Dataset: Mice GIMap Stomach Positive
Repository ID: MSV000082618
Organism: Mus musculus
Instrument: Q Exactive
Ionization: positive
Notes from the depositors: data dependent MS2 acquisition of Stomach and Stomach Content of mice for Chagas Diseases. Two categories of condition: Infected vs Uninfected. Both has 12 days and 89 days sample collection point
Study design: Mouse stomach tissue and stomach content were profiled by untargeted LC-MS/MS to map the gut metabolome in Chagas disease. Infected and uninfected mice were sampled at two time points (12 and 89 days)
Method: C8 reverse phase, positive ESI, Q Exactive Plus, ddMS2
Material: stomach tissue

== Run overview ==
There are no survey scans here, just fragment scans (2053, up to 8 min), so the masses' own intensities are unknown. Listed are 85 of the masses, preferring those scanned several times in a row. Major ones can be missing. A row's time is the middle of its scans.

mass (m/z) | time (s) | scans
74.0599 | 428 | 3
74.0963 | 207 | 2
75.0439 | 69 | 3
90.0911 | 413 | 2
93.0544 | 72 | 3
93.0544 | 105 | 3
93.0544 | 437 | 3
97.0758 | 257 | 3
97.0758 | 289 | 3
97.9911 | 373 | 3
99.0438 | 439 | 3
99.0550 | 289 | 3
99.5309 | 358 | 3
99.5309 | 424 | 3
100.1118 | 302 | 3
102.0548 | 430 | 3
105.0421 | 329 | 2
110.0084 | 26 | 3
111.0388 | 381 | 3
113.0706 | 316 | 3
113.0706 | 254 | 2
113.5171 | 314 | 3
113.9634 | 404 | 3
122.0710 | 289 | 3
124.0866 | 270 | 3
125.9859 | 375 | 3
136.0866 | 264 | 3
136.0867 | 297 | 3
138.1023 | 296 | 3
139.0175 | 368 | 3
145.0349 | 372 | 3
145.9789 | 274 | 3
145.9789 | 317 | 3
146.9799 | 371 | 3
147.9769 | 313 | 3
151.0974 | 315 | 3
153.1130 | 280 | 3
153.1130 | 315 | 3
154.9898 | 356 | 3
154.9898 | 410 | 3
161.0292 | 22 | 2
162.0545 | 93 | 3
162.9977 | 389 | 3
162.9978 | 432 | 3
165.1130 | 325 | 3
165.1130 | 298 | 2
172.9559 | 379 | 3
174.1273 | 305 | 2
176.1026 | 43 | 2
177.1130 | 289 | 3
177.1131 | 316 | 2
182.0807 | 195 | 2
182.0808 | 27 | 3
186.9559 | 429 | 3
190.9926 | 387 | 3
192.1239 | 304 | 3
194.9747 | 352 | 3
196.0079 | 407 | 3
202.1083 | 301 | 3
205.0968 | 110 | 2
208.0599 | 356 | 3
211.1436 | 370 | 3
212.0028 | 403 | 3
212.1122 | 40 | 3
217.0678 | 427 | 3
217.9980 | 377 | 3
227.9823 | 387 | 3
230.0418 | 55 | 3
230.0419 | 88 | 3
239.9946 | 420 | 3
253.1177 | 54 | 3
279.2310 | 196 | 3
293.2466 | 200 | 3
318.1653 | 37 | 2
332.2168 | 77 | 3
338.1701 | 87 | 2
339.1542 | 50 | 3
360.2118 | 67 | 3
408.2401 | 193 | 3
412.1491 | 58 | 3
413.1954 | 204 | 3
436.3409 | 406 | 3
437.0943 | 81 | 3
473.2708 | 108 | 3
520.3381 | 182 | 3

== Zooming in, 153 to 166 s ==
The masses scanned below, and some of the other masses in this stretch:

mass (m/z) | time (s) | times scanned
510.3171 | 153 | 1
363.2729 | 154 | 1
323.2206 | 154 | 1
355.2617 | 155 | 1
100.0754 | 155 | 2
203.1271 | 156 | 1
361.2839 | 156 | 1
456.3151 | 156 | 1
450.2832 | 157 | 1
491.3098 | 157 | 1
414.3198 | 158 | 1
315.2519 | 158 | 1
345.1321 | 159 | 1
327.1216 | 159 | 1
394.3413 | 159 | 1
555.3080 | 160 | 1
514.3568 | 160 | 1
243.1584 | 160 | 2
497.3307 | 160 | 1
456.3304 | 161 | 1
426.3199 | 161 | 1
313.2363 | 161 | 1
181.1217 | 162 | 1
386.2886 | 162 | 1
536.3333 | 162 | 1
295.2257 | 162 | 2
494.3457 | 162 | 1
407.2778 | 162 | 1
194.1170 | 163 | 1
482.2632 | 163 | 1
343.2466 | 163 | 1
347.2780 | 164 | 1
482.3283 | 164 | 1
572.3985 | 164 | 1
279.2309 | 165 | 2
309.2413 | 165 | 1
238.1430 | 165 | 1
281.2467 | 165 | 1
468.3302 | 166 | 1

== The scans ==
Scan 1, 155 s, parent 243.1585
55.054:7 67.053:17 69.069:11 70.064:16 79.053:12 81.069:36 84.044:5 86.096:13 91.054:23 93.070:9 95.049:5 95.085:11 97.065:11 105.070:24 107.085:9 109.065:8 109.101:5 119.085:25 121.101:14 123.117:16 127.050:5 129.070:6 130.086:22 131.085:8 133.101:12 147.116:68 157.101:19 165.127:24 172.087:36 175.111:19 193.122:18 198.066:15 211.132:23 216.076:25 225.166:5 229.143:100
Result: Losses from the precursor: CH4O to 211.132. By mass alone: 172.087 C10H10N3+, 165.127 C11H17O+, 123.117 C9H15+, 121.101 C9H13+, 109.101 C8H13+, 109.065 C7H9O+, 107.085 C8H11+, 97.065 C6H9O+, 95.085 C7H11+, 95.049 C6H7O+, 93.070 C7H9+, 86.096 C5H12N+, 69.069 C5H9+, 67.053 C5H7+, 55.054 C4H7+.

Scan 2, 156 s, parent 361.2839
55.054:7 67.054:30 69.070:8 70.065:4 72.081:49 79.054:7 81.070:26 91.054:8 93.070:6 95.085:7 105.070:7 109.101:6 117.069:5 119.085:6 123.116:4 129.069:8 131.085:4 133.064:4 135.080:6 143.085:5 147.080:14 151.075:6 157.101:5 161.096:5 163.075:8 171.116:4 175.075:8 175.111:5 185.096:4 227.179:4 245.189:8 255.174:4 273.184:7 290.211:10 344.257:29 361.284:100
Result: Tentative composition C22H37N2O2+. Confidence 0.52.
Peaks: 55.054 C4H7+; 67.054 C5H7+; 69.070 C5H9+; 70.065 C4H8N+; 72.081 C4H10N+; 79.054 C6H7+; 81.070 C6H9+; 91.054 C7H7+; 93.070 C7H9+; 95.085 C7H11+; 105.070 C8H9+; 109.101 C8H13+; 117.069 C9H9+; 119.085 C9H11+; 123.116 C9H15+; 129.069 C10H9+; 131.085 C10H11+; 133.064 C9H9O+; 135.080 C9H11O+; 143.085 C11H11+; 147.080 C10H11O+; 151.075 C9H11O2+; 157.101 C12H13+; 161.096 C11H13O+; 163.075 C10H11O2+ (loss of C12H26N2); 171.116 C13H15+ (loss of C9H22N2O2); 175.075 C11H11O2+ (loss of C11H26N2); 175.111 C12H15O+ (loss of C10H22N2O); 185.096 C13H13O+; 227.179 C17H23+ (loss of C5H14N2O2); 245.189 C17H25O+ (loss of C5H12N2O); 273.184 C18H25O2+ (loss of C4H12N2); 290.211 C18H28NO2+ (loss of C4H9N); 344.257 C22H34NO2+ (loss of NH3); 361.284 C22H37N2O2+ (precursor)

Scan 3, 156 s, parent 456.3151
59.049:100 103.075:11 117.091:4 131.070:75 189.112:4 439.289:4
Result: C21H46NO9+; most likely C21H42O9 as [M+NH4]+. No structure assigned. Confidence 0.98.
Peaks: 59.049 C3H7O+; 103.075 C5H11O2+; 117.091 C6H13O2+; 131.070 C6H11O3+; 189.112 C9H17O4+; 439.289 C21H43O9+ (loss of NH3)
Ranked candidates for C21H42O9 [M+NH4]+: CC(O)COC(C)COC(C)COC(C)COC(C)COC(C)COC(C)C(=O)O (in silico) (15%); CC(O)COC(C)COC(C)COC(C)COC(C)COC(C)COCCC(=O)O (5%); something else (80%)

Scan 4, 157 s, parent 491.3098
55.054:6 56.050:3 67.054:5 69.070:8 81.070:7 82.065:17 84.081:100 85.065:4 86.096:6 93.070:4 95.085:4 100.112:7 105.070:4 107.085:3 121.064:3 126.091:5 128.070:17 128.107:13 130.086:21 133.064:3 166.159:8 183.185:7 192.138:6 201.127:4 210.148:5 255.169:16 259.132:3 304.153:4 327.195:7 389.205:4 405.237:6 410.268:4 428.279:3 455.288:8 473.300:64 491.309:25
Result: Tentative composition C27H43N2O6+. Confidence 0.77.
Peaks: 55.054 C4H7+; 67.054 C5H7+; 69.070 C5H9+; 81.070 C6H9+; 82.065 C5H8N+; 84.081 C5H10N+; 86.096 C5H12N+; 93.070 C7H9+; 95.085 C7H11+; 100.112 C6H14N+; 126.091 C7H12NO+; 128.070 C6H10NO2+; 128.107 C7H14NO+; 130.086 C6H12NO2+; 166.159 C11H20N+; 183.185 C11H23N2+; 192.138 C12H18NO+; 210.148 C12H20NO2+; 255.169 C13H23N2O3+; 327.195 C21H27O3+ (loss of C6H16N2O3); 405.237 C22H33N2O5+ (loss of C5H10O); 410.268 C26H36NO3+; 455.288 C27H39N2O4+ (loss of 2 H2O); 473.300 C27H41N2O5+ (loss of H2O); 491.309 C27H43N2O6+ (precursor)

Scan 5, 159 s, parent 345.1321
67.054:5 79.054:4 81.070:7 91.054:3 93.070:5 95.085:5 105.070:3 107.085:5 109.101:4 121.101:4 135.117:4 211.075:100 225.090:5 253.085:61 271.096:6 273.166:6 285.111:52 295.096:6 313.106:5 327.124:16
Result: C19H21O6+; most likely C19H20O6 as [M+H]+. No structure assigned. Confidence 0.90.
Peaks: 67.054 C5H7+; 81.070 C6H9+; 93.070 C7H9+; 95.085 C7H11+; 107.085 C8H11+; 121.101 C9H13+; 211.075 C14H11O2+ (loss of C5H10O4); 225.090 C15H13O2+ (loss of C4H8O4); 253.085 C16H13O3+ (loss of C3H8O3); 271.096 C16H15O4+ (loss of C3H6O2); 285.111 C17H17O4+ (loss of C2H4O2); 295.096 C18H15O4+; 313.106 C18H17O5+ (loss of CH4O)

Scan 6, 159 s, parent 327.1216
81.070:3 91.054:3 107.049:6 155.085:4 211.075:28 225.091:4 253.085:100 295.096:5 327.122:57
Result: Comes out with scan 5, and the two masses fit one molecule, C19H20O6, as [M+H]+ there and [M+H-H2O]+ here. That would make the ion C19H19O5+.
Peaks: 107.049 C7H7O+; 211.075 C14H11O2+ (loss of C5H8O3); 225.091 C15H13O2+ (loss of C4H6O3); 253.085 C16H13O3+ (loss of C3H6O2); 295.096 C18H15O4+ (loss of CH4O); 327.122 C19H19O5+ (precursor)

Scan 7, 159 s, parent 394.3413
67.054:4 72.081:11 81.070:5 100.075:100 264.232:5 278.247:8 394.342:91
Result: C23H44N3O2+; most likely C23H43N3O2 as [M+H]+. No structure assigned. Confidence 0.94.
Peaks: 67.054 C5H7+; 72.081 C4H10N+; 81.070 C6H9+; 100.075 C5H10NO+; 264.232 C17H30NO+ (loss of C6H14N2O); 278.247 C18H32NO+ (loss of C5H12N2O); 394.342 C23H44N3O2+ (precursor)
Ranked candidates for C23H43N3O2 [M+H]+: CCCCCC=CCC=CCCCC(=O)NCCCCNCCCNC(C)=O (in silico) (15%); something else (85%)

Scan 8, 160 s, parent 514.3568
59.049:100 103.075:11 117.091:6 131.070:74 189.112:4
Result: C24H52NO10+; most likely C24H48O10 as [M+NH4]+. No structure assigned. Confidence 0.98.
Peaks: 59.049 C3H7O+; 103.075 C5H11O2+; 117.091 C6H13O2+; 131.070 C6H11O3+; 189.112 C9H17O4+
Ranked candidates for C24H48O10 [M+NH4]+: CC(O)COC(C)COC(C)COC(C)COC(C)COC(C)COC(C)COC(C)C(=O)O (in silico) (16%); CC(O)COC(C)COC(C)COC(C)C(=O)OC(C)COC(C)COC(C)COC(C)CO (8%); CC(O)COC(C)COC(C)COC(C)COC(C)COC(C)COC(C)COCCC(=O)O (4%); something else (72%)

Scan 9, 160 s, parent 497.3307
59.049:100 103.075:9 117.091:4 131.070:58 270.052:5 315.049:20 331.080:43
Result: Appears at about the same time as scan 8, and the two masses fit one molecule, C24H48O10, as [M+NH4]+ there and [M+H]+ here. So this ion is probably C24H49O10+.
Peaks: 59.049 C3H7O+; 103.075 C5H11O2+; 117.091 C6H13O2+; 131.070 C6H11O3+
Ranked candidates for C24H48O10 [M+H]+: CC(O)COC(C)COC(C)COC(C)COC(C)COC(C)COC(C)COC(C)C(=O)O (in silico) (18%); CC(O)COC(C)COC(C)COC(C)C(=O)OC(C)COC(C)COC(C)COC(C)CO (5%); CC(O)COC(C)COC(C)COC(C)COC(C)COC(C)COC(C)COCCC(=O)O (4%); something else (73%)

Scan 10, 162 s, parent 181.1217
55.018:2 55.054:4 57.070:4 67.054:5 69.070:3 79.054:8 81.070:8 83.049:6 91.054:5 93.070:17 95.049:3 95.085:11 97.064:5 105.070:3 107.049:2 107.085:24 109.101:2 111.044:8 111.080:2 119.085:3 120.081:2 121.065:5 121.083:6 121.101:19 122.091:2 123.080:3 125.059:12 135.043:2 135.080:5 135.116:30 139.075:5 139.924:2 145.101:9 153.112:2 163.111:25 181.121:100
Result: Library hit: Dihydroactinidiolide; C11H16O2; [M+H]+; CC1(C)CCCC2(C)OC(=O)C=C12.
Peaks: 55.054 C4H7+ (loss of C7H10O2); 57.070 C4H9+ (loss of C7H8O2); 67.054 C5H7+ (loss of C6H10O2); 69.070 C5H9+ (loss of C6H8O2); 79.054 C6H7+ (loss of C5H10O2); 81.070 C6H9+ (loss of C5H8O2); 91.054 C7H7+ (loss of C4H10O2); 93.070 C7H9+ (loss of C4H8O2); 95.085 C7H11+ (loss of C4H6O2); 97.064 C6H9O+ (loss of C5H8O); 105.070 C8H9+ (loss of C3H8O2); 107.049 C7H7O+ (loss of C4H10O); 107.085 C8H11+ (loss of C3H6O2); 109.101 C8H13+ (loss of C3H4O2); 111.044 C6H7O2+ (loss of C5H10); 119.085 C9H11+ (loss of C2H6O2); 121.065 C8H9O+ (loss of C3H8O); 121.101 C9H13+ (loss of C2H4O2); 123.080 C8H11O+ (loss of C3H6O); 125.059 C7H9O2+ (loss of C4H8); 135.116 C10H15+ (loss of CH2O2); 139.075 C8H11O2+ (loss of C3H6); 145.101 C11H13+ (loss of 2 H2O); 163.111 C11H15O+ (loss of H2O); 181.121 C11H17O2+ (precursor)

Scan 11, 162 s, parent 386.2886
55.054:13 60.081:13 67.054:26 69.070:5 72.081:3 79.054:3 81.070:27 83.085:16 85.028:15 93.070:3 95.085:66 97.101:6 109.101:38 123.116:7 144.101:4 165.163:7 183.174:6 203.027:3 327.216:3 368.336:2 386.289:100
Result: Ion formula C21H40NO5+; adduct and structure open. Confidence 1.00.
Peaks: 55.054 C4H7+; 60.081 C3H10N+; 67.054 C5H7+; 69.070 C5H9+; 72.081 C4H10N+; 79.054 C6H7+; 81.070 C6H9+; 83.085 C6H11+; 85.028 C4H5O2+; 93.070 C7H9+; 95.085 C7H11+; 97.101 C7H13+; 109.101 C8H13+; 123.116 C9H15+; 144.101 C7H14NO2+; 165.163 C12H21+; 183.174 C12H23O+; 327.216 C18H31O5+ (loss of C3H9N); 386.289 C21H40NO5+ (precursor)

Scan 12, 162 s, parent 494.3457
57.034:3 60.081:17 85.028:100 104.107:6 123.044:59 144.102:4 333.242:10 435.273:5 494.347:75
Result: CAR 21:4;O2, C28H47NO6, [M+H]+; acylcarnitine by its class-specific fragments.
Peaks: 60.081 C3H10N+; 85.028 C4H5O2+; 104.107 C5H14NO+; 123.044 C7H7O2+; 144.102 C7H14NO2+; 333.242 C21H33O3+ (loss of C7H15NO3); 435.273 C25H39O6+ (loss of C3H9N); 494.347 C28H48NO6+ (precursor)

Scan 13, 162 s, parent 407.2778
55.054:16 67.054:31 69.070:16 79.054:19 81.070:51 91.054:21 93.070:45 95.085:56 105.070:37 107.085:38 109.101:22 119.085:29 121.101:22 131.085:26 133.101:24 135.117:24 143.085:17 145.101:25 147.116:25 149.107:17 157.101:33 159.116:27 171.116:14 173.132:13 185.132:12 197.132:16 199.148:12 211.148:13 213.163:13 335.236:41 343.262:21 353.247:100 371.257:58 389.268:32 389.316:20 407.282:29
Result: C24H39O5+; most likely C24H38O5 as [M+H]+. No structure assigned. Confidence 0.96.
Peaks: 55.054 C4H7+; 67.054 C5H7+; 69.070 C5H9+; 79.054 C6H7+; 81.070 C6H9+; 91.054 C7H7+; 93.070 C7H9+; 95.085 C7H11+; 105.070 C8H9+; 107.085 C8H11+; 109.101 C8H13+; 119.085 C9H11+; 121.101 C9H13+; 131.085 C10H11+; 133.101 C10H13+; 135.117 C10H15+; 143.085 C11H11+; 145.101 C11H13+; 147.116 C11H15+; 157.101 C12H13+; 159.116 C12H15+; 171.116 C13H15+; 173.132 C13H17+; 185.132 C14H17+; 197.132 C15H17+; 199.148 C15H19+; 211.148 C16H19+; 213.163 C16H21+ (loss of C8H18O5); 335.236 C24H31O+; 343.262 C23H35O2+ (loss of CH2O2 + H2O); 353.247 C24H33O2+ (loss of 3 H2O); 371.257 C24H35O3+ (loss of 2 H2O); 389.268 C24H37O4+ (loss of H2O); 407.282 C24H39O5+ (precursor)
Ranked candidates for C24H38O5 [M+H]+: CC(CCC(=O)O)C1CCC2C3C(=O)C(O)C4CC(O)CCC4(C)C3CCC12C (14%); 3alpha,12beta-Dihydroxy-11-oxo-5beta-cholan-24-oic Acid, CC(CCC(=O)O)C1CCC2C3CCC4CC(O)CCC4(C)C3C(=O)C(O)C12C (6%); 7-Ketodeoxycholic acid, CC(CCC(=O)O)C1CCC2C3C(=O)CC4CC(O)CCC4(C)C3CC(O)C12C (4%); CC(CCC(=O)O)C1CCC2C3CCC4CC(O)CCC4(C)C3CC(=O)OC12C (4%); something else (72%)

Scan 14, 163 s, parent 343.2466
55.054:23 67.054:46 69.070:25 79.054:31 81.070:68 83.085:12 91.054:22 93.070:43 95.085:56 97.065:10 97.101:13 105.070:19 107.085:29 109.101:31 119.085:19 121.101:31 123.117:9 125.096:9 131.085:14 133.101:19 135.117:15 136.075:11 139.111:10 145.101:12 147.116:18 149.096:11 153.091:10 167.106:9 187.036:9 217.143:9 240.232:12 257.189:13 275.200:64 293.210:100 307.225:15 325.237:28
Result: C19H35O5+; most likely C19H34O5 as [M+H]+. No structure assigned. Confidence 0.91.
Peaks: 55.054 C4H7+; 67.054 C5H7+; 69.070 C5H9+; 79.054 C6H7+; 81.070 C6H9+; 83.085 C6H11+; 91.054 C7H7+; 93.070 C7H9+; 95.085 C7H11+; 97.065 C6H9O+; 97.101 C7H13+; 105.070 C8H9+; 107.085 C8H11+; 109.101 C8H13+; 119.085 C9H11+; 121.101 C9H13+; 123.117 C9H15+; 125.096 C8H13O+; 131.085 C10H11+; 133.101 C10H13+; 135.117 C10H15+; 139.111 C9H15O+; 145.101 C11H13+; 147.116 C11H15+; 149.096 C10H13O+; 153.091 C9H13O2+ (loss of C10H22O3); 167.106 C10H15O2+ (loss of C9H20O3); 217.143 C11H21O4+ (loss of C8H14O); 257.189 C18H25O+; 275.200 C18H27O2+; 293.210 C18H29O3+; 307.225 C19H31O3+ (loss of 2 H2O); 325.237 C19H33O4+ (loss of H2O)
Ranked candidates for C19H34O5 [M+H]+: 13-Hydroxy-9-methoxy-10-oxo-11-octadecenoic acid, CCCCCC(O)C=CC(=O)C(CCCCCCCC(=O)O)OC (9%); something else (91%)

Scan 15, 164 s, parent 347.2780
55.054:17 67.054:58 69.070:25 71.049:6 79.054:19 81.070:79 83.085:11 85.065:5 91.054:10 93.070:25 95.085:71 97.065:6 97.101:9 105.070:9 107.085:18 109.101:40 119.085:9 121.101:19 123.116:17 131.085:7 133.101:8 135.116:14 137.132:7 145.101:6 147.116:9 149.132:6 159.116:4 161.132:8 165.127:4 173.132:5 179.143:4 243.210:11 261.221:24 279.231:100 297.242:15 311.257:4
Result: C19H39O5+; most likely C19H38O5 as [M+H]+. No structure assigned. Confidence 0.98. Class: Fatty Acyls.
Peaks: 55.054 C4H7+; 67.054 C5H7+; 69.070 C5H9+; 71.049 C4H7O+; 79.054 C6H7+; 81.070 C6H9+; 83.085 C6H11+; 85.065 C5H9O+; 91.054 C7H7+; 93.070 C7H9+; 95.085 C7H11+; 97.065 C6H9O+; 97.101 C7H13+; 105.070 C8H9+; 107.085 C8H11+; 109.101 C8H13+; 119.085 C9H11+; 121.101 C9H13+; 123.116 C9H15+; 131.085 C10H11+; 133.101 C10H13+; 135.116 C10H15+; 137.132 C10H17+; 145.101 C11H13+; 147.116 C11H15+; 149.132 C11H17+; 159.116 C12H15+; 161.132 C12H17+; 173.132 C13H17+; 243.210 C18H27+; 261.221 C18H29O+; 279.231 C18H31O2+; 297.242 C18H33O3+
Ranked candidates for C19H38O5 [M+H]+: methyl 9,10,18-trihydroxyoctadecanoate, COC(=O)CCCCCCCC(O)C(O)CCCCCCCCO (4%); 9,18-dihydroxy-10-methoxyoctadecanoic acid, COC(CCCCCCCCO)C(O)CCCCCCCC(=O)O (4%); 10,18-dihydroxy-9-methoxyoctadecanoic acid, COC(CCCCCCCC(=O)O)C(O)CCCCCCCCO (4%); something else (88%)

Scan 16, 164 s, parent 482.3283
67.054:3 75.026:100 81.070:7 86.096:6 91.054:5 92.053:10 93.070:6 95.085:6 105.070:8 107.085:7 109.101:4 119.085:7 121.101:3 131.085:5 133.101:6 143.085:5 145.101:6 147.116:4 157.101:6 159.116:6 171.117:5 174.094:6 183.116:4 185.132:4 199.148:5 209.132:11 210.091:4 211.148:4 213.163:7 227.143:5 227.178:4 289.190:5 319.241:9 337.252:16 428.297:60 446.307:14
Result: C27H48NO4S+; most likely C27H47NO4S as [M+H]+. No structure assigned. Confidence 0.98.
Peaks: 75.026 C3H7S+; 81.070 C6H9+; 86.096 C5H12N+; 91.054 C7H7+; 92.053 C3H10NS+; 93.070 C7H9+; 95.085 C7H11+; 105.070 C8H9+; 107.085 C8H11+; 119.085 C9H11+; 131.085 C10H11+; 133.101 C10H13+; 143.085 C11H11+; 145.101 C11H13+; 147.116 C11H15+; 157.101 C12H13+; 159.116 C12H15+; 171.117 C13H15+; 174.094 C8H16NOS+; 199.148 C15H19+; 209.132 C16H17+; 213.163 C16H21+; 227.143 C16H19O+; 319.241 C24H31+; 337.252 C24H33O+; 428.297 C27H42NOS+ (loss of 3 H2O); 446.307 C27H44NO2S+ (loss of 2 H2O)
Ranked candidates for C27H47NO4S [M+H]+: CSCCNC(=O)CCC(C)C1CCC2C3C(O)CC4CC(O)CCC4(C)C3CC(O)C12C (45%); CSCCNC(=O)CCC(C)C1CCC2C3C(O)C(O)C4CC(O)CCC4(C)C3CCC12C (14%); CSCCNC(=O)CCC(C)C1C(O)CC2C3C(O)CC4CC(O)CCC4(C)C3CCC21C (in silico) (3%); something else (38%)

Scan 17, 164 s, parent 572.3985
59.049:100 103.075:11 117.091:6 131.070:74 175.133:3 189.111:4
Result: C27H58NO11+; most likely C27H54O11 as [M+NH4]+. No structure assigned. Confidence 0.99.
Peaks: 59.049 C3H7O+; 103.075 C5H11O2+; 117.091 C6H13O2+; 131.070 C6H11O3+; 189.111 C9H17O4+
Ranked candidates for C27H54O11 [M+NH4]+: CC(O)COC(C)COC(C)COC(C)COC(C)COC(C)COC(C)COC(C)COC(C)C(=O)O (in silico) (10%); CC(O)COC(C)COC(C)COC(C)C(=O)OC(C)COC(C)COC(C)COC(C)COC(C)CO (8%); CC(O)COC(C)COC(C)COC(C)COC(C)COC(C)COC(C)COC(C)COCCC(=O)O (7%); something else (75%)

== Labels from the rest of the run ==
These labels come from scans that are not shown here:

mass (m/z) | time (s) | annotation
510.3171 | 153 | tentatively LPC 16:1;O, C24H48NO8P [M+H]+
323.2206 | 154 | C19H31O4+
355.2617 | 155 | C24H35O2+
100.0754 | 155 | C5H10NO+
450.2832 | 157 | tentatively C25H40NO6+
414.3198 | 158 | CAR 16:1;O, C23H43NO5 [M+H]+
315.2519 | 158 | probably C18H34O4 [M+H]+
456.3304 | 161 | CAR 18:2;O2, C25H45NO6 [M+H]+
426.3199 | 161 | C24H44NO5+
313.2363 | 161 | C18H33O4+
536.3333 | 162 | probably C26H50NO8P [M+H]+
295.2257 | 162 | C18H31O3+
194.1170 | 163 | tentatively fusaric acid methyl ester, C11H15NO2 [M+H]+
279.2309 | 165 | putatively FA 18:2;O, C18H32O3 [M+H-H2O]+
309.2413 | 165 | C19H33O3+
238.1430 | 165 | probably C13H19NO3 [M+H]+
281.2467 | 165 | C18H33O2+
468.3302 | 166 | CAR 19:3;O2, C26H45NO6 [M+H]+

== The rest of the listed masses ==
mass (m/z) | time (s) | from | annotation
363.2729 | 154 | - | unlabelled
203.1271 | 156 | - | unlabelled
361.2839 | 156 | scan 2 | tentatively C22H37N2O2+
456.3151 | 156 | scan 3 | probably C21H42O9 [M+NH4]+
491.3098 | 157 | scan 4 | tentatively C27H43N2O6+
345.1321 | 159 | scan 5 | probably C19H20O6 [M+H]+
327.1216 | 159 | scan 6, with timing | probably [M+H-H2O]+ of the molecule that gives 345.1321 (C19H20O6)
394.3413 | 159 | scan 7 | probably C23H43N3O2 [M+H]+
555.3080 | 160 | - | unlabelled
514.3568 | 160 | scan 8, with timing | probably [M+NH4]+ of the molecule that gives 497.3307 (C24H48O10)
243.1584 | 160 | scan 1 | unlabelled
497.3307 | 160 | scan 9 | probably C24H48O10 [M+H]+
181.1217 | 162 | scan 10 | putatively Dihydroactinidiolide, C11H16O2 [M+H]+
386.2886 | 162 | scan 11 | C21H40NO5+
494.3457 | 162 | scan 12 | CAR 21:4;O2, C28H47NO6 [M+H]+
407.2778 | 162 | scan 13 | probably C24H38O5 [M+H]+
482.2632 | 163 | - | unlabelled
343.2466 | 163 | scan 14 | probably C19H34O5 [M+H]+
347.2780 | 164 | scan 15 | probably C19H38O5 [M+H]+
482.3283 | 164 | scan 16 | probably C27H47NO4S [M+H]+
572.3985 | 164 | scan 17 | probably C27H54O11 [M+NH4]+

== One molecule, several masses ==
- At 159 s, 2 masses probably come from one molecule, C19H20O6: 345.1321 [M+H]+ and 327.1216 [M+H-H2O]+.
- At 160 s, 2 masses probably come from one molecule, C24H48O10: 497.3307 [M+H]+ and 514.3568 [M+NH4]+.